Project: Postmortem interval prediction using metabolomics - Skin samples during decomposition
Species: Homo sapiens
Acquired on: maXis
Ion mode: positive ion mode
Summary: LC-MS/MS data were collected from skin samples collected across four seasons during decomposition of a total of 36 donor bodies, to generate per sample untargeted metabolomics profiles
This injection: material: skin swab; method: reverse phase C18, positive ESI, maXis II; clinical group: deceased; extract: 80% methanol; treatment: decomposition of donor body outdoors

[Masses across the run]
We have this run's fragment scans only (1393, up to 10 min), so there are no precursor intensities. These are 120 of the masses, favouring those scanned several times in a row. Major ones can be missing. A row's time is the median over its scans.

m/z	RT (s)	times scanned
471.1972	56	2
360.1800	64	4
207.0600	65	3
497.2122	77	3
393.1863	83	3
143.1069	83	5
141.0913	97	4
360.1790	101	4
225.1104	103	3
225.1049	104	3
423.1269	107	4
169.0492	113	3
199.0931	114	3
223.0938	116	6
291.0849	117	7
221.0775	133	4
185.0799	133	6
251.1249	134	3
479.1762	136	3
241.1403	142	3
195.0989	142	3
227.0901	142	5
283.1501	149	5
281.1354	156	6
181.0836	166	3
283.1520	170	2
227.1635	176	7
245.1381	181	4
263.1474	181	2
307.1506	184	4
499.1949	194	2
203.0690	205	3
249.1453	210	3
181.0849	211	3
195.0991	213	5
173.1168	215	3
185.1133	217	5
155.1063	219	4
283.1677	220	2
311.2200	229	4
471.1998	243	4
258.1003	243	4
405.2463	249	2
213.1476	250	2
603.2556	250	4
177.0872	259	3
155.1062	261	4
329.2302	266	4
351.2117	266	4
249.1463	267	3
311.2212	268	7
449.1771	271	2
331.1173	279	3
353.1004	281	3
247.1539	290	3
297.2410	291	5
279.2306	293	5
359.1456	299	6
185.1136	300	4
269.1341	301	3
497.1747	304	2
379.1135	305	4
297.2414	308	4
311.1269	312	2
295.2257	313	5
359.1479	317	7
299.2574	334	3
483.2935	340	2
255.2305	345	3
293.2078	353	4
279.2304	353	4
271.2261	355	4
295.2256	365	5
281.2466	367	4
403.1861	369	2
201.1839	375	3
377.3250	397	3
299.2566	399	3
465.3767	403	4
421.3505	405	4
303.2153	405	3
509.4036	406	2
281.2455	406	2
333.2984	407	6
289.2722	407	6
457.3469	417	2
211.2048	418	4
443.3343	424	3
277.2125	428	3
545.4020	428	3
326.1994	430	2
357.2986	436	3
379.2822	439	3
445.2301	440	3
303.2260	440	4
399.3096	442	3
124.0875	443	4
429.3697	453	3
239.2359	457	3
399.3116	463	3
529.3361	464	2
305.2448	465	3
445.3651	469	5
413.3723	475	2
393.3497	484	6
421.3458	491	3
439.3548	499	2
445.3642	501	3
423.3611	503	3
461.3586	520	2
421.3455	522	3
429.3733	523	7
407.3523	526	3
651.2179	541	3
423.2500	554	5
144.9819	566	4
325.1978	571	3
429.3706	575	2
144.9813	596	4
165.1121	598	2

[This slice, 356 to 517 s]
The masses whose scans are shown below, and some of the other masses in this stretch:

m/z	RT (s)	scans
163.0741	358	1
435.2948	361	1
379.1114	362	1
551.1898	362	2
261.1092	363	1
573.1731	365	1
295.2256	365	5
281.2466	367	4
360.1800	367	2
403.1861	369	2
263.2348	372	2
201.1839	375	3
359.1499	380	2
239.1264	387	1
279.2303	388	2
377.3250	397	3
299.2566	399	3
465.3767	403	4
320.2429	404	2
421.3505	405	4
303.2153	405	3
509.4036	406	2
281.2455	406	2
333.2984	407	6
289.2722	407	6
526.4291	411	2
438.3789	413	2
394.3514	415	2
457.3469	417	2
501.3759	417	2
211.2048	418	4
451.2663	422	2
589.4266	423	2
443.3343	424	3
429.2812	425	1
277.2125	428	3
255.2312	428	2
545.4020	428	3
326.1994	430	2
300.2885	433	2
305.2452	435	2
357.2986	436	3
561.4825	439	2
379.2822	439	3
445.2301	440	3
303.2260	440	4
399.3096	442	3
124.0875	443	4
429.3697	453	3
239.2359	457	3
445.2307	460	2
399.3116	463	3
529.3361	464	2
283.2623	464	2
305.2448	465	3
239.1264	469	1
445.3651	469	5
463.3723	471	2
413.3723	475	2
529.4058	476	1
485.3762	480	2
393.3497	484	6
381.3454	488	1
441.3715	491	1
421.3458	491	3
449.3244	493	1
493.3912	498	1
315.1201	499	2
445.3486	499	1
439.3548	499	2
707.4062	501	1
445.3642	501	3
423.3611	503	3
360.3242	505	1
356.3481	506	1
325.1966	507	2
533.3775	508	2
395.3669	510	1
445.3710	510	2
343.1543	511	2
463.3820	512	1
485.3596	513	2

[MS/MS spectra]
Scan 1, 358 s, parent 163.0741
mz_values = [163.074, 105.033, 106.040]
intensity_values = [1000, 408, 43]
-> Ion C10H11O2+, likely [M+H]+ of C10H10O2; structure open. Estimated probability 0.77.
Peak formulas, by exact mass:
163.074 C10H11O2+ precursor
105.033 C7H5O+ (loss of C3H6O)
Chance of each structure for C10H10O2 [M+H]+:
25% Allyl benzoate, C=CCOC(=O)c1ccccc1
8% Benzoylacetone, CC(=O)CC(=O)c1ccccc1
4% cyclopropyl benzoate, O=C(OC1CC1)c1ccccc1
63% other

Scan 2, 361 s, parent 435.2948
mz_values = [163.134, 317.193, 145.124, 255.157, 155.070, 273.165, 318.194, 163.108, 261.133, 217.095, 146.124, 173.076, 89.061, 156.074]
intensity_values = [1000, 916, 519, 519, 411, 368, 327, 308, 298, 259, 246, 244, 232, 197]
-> Ion C22H43O8+, likely [M+H]+ of C22H42O8; structure open. Some main peaks are unassigned, so the spectrum may be mixed.

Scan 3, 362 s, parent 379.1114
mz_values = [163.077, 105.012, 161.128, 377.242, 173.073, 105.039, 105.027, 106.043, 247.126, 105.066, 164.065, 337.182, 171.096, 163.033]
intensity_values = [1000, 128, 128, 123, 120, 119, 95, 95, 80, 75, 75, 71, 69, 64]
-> Ion formula probably C20H20NaO6+. A better scan would help confirm this. Estimated probability 0.69.
Peak formulas, by exact mass:
163.077 C10H11O2+

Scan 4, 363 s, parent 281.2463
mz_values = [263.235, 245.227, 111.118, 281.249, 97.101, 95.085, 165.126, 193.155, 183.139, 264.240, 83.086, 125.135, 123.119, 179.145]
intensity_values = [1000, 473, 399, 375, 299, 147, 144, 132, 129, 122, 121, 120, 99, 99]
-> The ion is C18H33O2+. Estimated probability 1.00.
Peak formulas, by exact mass:
281.249 C18H33O2+ precursor
263.235 C18H31O+ (loss of H2O)
245.227 C18H29+ (loss of 2 H2O)
183.139 C11H19O2+ (loss of C7H14)
179.145 C12H19O+
165.126 C11H17O+
111.118 C8H15+
97.101 C7H13+
95.085 C7H11+
83.086 C6H11+

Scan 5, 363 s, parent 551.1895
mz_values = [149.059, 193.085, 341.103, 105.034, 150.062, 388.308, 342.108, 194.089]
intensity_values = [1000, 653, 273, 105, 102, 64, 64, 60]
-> Ion C30H31O10+, likely [M+H]+ of C30H30O10; structure open. Estimated probability 0.97.
Peak formulas, by exact mass:
341.103 C19H17O6+
193.085 C11H13O3+
149.059 C9H9O2+
105.034 C7H5O+
Chance of each structure for C30H30O10 [M+H]+:
22% O=C(OCCOCCOC(=O)c1ccccc1C(=O)OCCOCCOC(=O)c1ccccc1)c1ccccc1 (in silico)
78% other

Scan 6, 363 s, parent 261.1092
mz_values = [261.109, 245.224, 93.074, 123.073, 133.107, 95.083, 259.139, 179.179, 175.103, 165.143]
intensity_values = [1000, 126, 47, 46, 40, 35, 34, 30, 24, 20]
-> The ion is C13H18NaO4+. This ion alone may not settle the call.

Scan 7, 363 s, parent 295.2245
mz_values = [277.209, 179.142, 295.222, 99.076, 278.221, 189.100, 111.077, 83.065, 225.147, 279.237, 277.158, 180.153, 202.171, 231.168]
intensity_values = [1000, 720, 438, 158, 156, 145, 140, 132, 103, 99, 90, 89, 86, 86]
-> Ion formula probably C18H31O3+. Some main peaks are unassigned, so the spectrum may be mixed.

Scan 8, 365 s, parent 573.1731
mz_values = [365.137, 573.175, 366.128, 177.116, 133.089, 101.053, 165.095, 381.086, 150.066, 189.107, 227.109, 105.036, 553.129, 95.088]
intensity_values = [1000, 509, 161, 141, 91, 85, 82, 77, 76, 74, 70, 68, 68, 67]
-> Elutes with scan 5, and together they fit one molecule, C30H30O10, as [M+H]+ there and [M+Na]+ here. That would make the ion C30H30NaO10+.
Peak formulas, by exact mass:
573.175 C30H30NaO10+ precursor
381.086 C17H17O10+
227.109 C15H15O2+
Chance of each structure for C30H30O10 [M+Na]+:
13% O=C(OCCOCCOC(=O)c1ccccc1C(=O)OCCOCCOC(=O)c1ccccc1)c1ccccc1 (in silico)
87% other

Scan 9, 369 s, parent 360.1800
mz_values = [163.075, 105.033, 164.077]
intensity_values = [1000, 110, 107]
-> Tentatively Di(propylene glycol) dibenzoate, CC(COCC(C)OC(=O)c1ccccc1)OC(=O)c1ccccc1 (C20H22O5, [M+NH4]+). Estimated probability 0.63.
Peak formulas, by exact mass:
163.075 C10H11O2+
105.033 C7H5O+
Chance of each structure for C20H22O5 [M+NH4]+:
63% Di(propylene glycol) dibenzoate, CC(COCC(C)OC(=O)c1ccccc1)OC(=O)c1ccccc1
14% 2-(2-benzoyloxypropoxy)propyl benzoate, CC(COC(=O)c1ccccc1)OCC(C)OC(=O)c1ccccc1
6% 2-(1-benzoyloxypropan-2-yloxy)propyl benzoate, CC(COC(=O)c1ccccc1)OC(C)COC(=O)c1ccccc1
4% 3-(3-benzoyloxypropoxy)propyl benzoate, O=C(OCCCOCCCOC(=O)c1ccccc1)c1ccccc1
13% other

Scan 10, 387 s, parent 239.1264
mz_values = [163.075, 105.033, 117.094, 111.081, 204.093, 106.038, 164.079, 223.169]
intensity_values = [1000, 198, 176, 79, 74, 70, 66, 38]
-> Ion C13H19O4+, likely [M+H]+ of C13H18O4; structure open. Estimated probability 0.98. Class: Benzene and substituted derivatives.
Peak formulas, by exact mass:
163.075 C10H11O2+ (loss of C3H8O2)
111.081 C7H11O+
105.033 C7H5O+

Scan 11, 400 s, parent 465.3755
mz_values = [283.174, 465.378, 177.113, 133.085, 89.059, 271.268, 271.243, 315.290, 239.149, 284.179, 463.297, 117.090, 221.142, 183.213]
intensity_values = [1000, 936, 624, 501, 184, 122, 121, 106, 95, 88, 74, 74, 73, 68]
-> Ion C25H53O7+, likely [M+H]+ of C25H52O7; structure open. Estimated probability 0.95.
Peak formulas, by exact mass:
465.378 C25H53O7+ precursor
315.290 C19H39O3+
283.174 C12H27O7+
239.149 C10H23O6+
117.090 C6H13O2+
Chance of each structure for C25H52O7 [M+H]+:
34% CCCCCCCCCCCCCOCCOCCOCCOCCOCCOCCO
13% CC(C)CCCCCCCCCCOCCOCCOCCOCCOCCOCCO
53% other

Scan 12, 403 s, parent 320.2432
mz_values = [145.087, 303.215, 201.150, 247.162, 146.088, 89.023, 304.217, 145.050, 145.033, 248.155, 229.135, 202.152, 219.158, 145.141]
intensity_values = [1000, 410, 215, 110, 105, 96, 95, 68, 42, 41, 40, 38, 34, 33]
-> Ion C16H34NO5+, likely [M+NH4]+ of C16H30O5; structure open. Estimated probability 0.94.
Peak formulas, by exact mass:
303.215 C16H31O5+ (loss of NH3)
201.150 C11H21O3+
145.087 C7H13O3+
145.050 C6H9O4+
89.023 C3H5O3+

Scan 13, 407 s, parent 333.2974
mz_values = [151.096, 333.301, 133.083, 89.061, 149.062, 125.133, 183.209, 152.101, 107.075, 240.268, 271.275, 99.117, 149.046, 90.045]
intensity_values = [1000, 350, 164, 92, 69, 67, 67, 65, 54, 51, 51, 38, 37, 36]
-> Ion C19H41O4+, likely [M+H]+ of C19H40O4; structure open. Estimated probability 0.95.
Peak formulas, by exact mass:
333.301 C19H41O4+ precursor
151.096 C6H15O4+
125.133 C9H17+
Chance of each structure for C19H40O4 [M+H]+:
51% 2-[2-(2-tridecoxyethoxy)ethoxy]ethanol, CCCCCCCCCCCCCOCCOCCOCCO
5% 2-[2-[2-(11-methyldodecoxy)ethoxy]ethoxy]ethanol, CC(C)CCCCCCCCCCOCCOCCOCCO
44% other

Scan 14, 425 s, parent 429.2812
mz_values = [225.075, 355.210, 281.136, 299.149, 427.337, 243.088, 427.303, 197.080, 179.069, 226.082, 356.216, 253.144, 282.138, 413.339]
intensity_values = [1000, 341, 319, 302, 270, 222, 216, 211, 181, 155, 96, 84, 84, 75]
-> Ion C23H41O7+, likely [M+H]+ of C23H40O7; structure open. Estimated probability 0.93.
Peak formulas, by exact mass:
355.210 C19H31O6+ (loss of C4H10O)
299.149 C15H23O6+
253.144 C14H21O4+
243.088 C11H15O6+
225.075 C11H13O5+
197.080 C10H13O4+
179.069 C10H11O3+

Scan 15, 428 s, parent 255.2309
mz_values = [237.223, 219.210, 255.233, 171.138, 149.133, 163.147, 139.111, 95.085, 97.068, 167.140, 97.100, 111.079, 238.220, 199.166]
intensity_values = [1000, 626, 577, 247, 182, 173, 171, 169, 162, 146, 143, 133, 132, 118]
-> The ion is C16H31O2+. Estimated probability 1.00.
Peak formulas, by exact mass:
255.233 C16H31O2+ precursor
237.223 C16H29O+ (loss of H2O)
219.210 C16H27+ (loss of 2 H2O)
171.138 C10H19O2+ (loss of C6H12)
139.111 C9H15O+
111.079 C7H11O+
97.100 C7H13+
95.085 C7H11+

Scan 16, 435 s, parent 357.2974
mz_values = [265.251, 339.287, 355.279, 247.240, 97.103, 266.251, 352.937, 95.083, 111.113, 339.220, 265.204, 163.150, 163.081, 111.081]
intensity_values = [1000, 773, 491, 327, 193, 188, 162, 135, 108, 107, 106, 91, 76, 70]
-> Ion C21H41O4+, likely [M+H]+ of C21H40O4; structure open. Estimated probability 0.94.
Peak formulas, by exact mass:
339.287 C21H39O3+ (loss of H2O)
265.251 C18H33O+ (loss of C3H8O3)
247.240 C18H31+
163.150 C12H19+
111.081 C7H11O+

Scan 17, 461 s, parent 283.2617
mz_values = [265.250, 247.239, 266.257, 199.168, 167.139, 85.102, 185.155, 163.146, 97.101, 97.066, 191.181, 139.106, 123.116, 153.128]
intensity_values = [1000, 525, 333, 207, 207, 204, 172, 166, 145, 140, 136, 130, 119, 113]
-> The ion is C18H35O2+. Estimated probability 1.00.
Peak formulas, by exact mass:
265.250 C18H33O+ (loss of H2O)
199.168 C12H23O2+ (loss of C6H12)
185.155 C11H21O2+ (loss of C7H14)
153.128 C10H17O+
123.116 C9H15+
97.101 C7H13+
97.066 C6H9O+
85.102 C6H13+

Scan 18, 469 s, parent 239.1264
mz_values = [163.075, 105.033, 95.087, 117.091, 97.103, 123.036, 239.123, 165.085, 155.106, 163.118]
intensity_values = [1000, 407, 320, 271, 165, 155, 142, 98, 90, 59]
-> Ion C13H19O4+, likely [M+H]+ of C13H18O4; structure open. Estimated probability 0.92.
Peak formulas, by exact mass:
163.075 C10H11O2+ (loss of C3H8O2)
155.106 C9H15O2+ (loss of C4H4O2)
117.091 C6H13O2+
105.033 C7H5O+
97.103 C7H13+

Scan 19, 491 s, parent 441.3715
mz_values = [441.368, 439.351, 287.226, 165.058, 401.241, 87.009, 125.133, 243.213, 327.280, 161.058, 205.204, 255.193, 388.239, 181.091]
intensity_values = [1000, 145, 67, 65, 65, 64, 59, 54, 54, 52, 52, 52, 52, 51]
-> Ion formula probably C30H49O2+. A better scan would help confirm this.

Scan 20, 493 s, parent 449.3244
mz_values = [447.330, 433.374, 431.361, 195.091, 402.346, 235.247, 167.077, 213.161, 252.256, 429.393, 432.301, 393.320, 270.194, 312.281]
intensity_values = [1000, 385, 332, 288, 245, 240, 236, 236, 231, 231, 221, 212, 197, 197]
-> The ion is C25H46NaO5+. This ion alone may not settle the call. Some main peaks are unassigned, so the spectrum may be mixed.

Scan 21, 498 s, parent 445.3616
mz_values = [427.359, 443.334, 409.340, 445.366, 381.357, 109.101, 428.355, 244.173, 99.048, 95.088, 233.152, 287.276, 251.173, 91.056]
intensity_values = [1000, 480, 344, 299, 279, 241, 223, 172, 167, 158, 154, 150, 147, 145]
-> Ion formula probably C29H49O3+. A better scan would help confirm this. Some main peaks are unassigned, so the spectrum may be mixed.

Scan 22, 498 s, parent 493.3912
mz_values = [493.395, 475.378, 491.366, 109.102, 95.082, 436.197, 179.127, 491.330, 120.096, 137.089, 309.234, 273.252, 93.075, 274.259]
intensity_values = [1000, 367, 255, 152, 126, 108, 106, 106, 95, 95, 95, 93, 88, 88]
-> Fragments with one fitting formula: 109.102 C8H13+.

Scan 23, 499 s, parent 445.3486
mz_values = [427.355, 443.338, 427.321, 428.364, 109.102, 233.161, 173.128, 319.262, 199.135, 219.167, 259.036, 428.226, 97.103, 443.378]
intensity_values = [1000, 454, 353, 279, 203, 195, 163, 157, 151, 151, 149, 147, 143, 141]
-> Fragments with one fitting formula: 109.102 C8H13+.

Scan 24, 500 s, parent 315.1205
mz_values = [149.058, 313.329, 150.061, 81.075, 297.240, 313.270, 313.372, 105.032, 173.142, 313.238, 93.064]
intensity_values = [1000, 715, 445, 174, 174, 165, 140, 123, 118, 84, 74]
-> The ion is C18H19O5+. A better scan would help confirm this. Some main peaks are unassigned, so the spectrum may be mixed.

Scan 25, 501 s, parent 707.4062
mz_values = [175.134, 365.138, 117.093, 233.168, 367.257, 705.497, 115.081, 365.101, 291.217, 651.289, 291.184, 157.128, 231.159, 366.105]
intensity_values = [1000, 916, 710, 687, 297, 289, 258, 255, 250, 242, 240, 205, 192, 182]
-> Fragments with one fitting formula: 117.093 C6H13O2+.

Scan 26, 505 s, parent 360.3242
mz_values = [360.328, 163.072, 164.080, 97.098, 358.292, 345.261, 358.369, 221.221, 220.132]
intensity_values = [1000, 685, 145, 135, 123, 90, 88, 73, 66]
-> Ion formula probably C22H43NNaO+. This ion alone may not settle the call.

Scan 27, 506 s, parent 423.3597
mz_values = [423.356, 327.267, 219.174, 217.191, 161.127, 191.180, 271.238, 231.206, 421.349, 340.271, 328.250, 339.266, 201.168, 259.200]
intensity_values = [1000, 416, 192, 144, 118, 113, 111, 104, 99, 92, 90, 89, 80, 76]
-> Tentative formulas, best first: C25H47N2O3+ 0.16.

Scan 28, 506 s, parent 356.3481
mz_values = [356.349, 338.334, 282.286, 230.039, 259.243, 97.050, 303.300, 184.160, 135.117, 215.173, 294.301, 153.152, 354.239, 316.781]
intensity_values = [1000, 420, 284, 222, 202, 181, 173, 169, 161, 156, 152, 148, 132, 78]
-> Ion formula probably C22H46NO2+. A better scan would help confirm this.

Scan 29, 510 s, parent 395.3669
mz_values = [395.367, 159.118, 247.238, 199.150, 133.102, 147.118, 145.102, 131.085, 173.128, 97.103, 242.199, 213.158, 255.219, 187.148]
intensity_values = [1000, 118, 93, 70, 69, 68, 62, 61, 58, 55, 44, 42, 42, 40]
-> Ion formula probably C29H47+. A better scan would help confirm this.

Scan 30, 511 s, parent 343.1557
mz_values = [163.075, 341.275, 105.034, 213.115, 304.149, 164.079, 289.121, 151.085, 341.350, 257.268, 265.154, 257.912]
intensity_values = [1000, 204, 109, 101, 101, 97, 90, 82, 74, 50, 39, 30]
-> [M+H]+ of C20H22O5, probably Di(propylene glycol) dibenzoate, CC(COCC(C)OC(=O)c1ccccc1)OC(=O)c1ccccc1. Estimated probability 0.83.
Peak formulas, by exact mass:
289.121 C20H17O2+ (loss of 3 H2O)
163.075 C10H11O2+ (*CC(C)OC(=O)c1ccccc1)
105.034 C7H5O+ benzoyl
Chance of each structure for C20H22O5 [M+H]+:
83% Di(propylene glycol) dibenzoate, CC(COCC(C)OC(=O)c1ccccc1)OC(=O)c1ccccc1
17% other

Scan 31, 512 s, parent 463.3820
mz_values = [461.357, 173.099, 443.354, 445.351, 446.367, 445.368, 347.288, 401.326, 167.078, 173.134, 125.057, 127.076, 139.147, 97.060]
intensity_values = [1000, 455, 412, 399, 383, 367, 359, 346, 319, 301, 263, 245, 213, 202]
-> Ion formula probably C29H51O4+. A better scan would help confirm this. Some main peaks are unassigned, so the spectrum may be mixed.

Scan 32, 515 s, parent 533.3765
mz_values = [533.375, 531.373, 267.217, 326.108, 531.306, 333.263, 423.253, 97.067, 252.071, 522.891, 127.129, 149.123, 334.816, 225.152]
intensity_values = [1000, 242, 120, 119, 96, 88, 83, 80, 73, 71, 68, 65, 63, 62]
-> Ion formula probably C30H54NaO6+. This ion alone may not settle the call.

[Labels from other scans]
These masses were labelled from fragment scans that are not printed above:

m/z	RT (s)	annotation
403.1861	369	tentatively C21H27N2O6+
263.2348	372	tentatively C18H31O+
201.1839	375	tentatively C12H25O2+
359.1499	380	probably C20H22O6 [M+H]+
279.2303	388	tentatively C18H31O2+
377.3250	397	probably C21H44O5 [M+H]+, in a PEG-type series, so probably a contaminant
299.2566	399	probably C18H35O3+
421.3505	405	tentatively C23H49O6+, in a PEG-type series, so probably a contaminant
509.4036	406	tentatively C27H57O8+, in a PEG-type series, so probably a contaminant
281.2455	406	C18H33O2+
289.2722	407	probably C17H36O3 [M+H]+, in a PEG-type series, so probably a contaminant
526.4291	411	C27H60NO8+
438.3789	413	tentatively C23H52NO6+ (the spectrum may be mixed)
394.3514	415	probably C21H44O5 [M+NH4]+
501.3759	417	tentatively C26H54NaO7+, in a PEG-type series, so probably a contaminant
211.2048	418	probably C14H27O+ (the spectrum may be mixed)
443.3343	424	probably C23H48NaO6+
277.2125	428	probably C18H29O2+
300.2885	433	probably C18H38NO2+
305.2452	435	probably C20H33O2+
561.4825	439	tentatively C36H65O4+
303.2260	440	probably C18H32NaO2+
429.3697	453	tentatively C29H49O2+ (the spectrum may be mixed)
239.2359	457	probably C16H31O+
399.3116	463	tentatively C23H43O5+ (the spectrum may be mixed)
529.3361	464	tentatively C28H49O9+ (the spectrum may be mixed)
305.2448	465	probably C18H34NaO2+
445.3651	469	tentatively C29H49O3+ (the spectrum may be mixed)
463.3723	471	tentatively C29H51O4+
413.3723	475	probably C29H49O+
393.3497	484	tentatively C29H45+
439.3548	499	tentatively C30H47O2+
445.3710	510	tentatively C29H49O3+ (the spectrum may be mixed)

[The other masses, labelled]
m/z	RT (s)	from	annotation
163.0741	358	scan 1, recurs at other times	probably C10H10O2 [M+H]+ (perhaps background, or a peak's tail)
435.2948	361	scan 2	probably C22H42O8 [M+H]+ (the spectrum may be mixed)
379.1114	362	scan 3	tentatively C20H20NaO6+
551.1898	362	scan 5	probably C30H30O10 [M+H]+
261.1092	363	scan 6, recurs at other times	probably C13H18NaO4+ (perhaps background, or a peak's tail)
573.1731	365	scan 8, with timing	probably [M+Na]+ of the molecule that gives 551.1898 (C30H30O10)
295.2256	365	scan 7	tentatively C18H31O3+ (the spectrum may be mixed)
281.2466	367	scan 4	C18H33O2+
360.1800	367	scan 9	tentatively Di(propylene glycol) dibenzoate, C20H22O5 [M+NH4]+, usually a lab contaminant
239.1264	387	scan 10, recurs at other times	probably C13H18O4 [M+H]+ (perhaps background, or a peak's tail)
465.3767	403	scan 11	probably C25H52O7 [M+H]+, in a PEG-type series, so probably a contaminant
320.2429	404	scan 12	probably C16H30O5 [M+NH4]+
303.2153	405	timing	probably [M+H]+ of the molecule that gives 320.2429 (C16H30O5)
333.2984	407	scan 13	probably C19H40O4 [M+H]+, in a PEG-type series, so probably a contaminant
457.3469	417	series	likely an ethoxylated polymer, in a series 44.026 Da apart in neutral mass
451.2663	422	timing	probably [M+Na]+ of the molecule that gives 429.2812 (C23H40O7)
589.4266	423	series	likely an ethoxylated polymer, in a series 44.026 Da apart in neutral mass
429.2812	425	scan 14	probably C23H40O7 [M+H]+
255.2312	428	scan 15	C16H31O2+
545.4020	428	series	likely an ethoxylated polymer, in a series 44.026 Da apart in neutral mass
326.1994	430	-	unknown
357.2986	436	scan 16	probably C21H40O4 [M+H]+
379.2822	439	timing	probably [M+Na]+ of the molecule that gives 357.2986 (C21H40O4)
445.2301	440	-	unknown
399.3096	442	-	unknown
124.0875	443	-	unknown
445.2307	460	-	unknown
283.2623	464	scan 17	C18H35O2+
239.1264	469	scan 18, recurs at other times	probably C13H18O4 [M+H]+ (perhaps background, or a peak's tail)
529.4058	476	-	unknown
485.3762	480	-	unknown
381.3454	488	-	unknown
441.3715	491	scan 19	tentatively C30H49O2+
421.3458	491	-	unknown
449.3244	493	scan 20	probably C25H46NaO5+ (the spectrum may be mixed)
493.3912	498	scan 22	unknown
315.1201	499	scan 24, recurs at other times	probably C18H19O5+ (the spectrum may be mixed) (perhaps background, or a peak's tail)
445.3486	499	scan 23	unknown
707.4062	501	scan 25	unknown
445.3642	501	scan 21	tentatively C29H49O3+ (the spectrum may be mixed)
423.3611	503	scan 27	unknown
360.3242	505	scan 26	tentatively C22H43NNaO+
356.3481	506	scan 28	tentatively C22H46NO2+
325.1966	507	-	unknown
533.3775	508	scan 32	tentatively C30H54NaO6+
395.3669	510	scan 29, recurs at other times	tentatively C29H47+ (perhaps background, or a peak's tail)
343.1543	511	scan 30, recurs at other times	likely Di(propylene glycol) dibenzoate, C20H22O5 [M+H]+, usually a lab contaminant (perhaps background, or a peak's tail)
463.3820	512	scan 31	tentatively C29H51O4+ (the spectrum may be mixed)
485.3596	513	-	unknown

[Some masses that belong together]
- At 362 s, 2 masses probably come from one molecule, C30H30O10: 551.1898 [M+H]+ and 573.1731 [M+Na]+.
- At 404 s, 2 masses probably come from one molecule, C16H30O5: 320.2429 [M+NH4]+ and 303.2153 [M+H]+.
- At 425 s, 2 masses probably come from one molecule, C23H40O7: 429.2812 [M+H]+ and 451.2663 [M+Na]+.
- At 436 s, 2 masses probably come from one molecule, C21H40O4: 357.2986 [M+H]+ and 379.2822 [M+Na]+.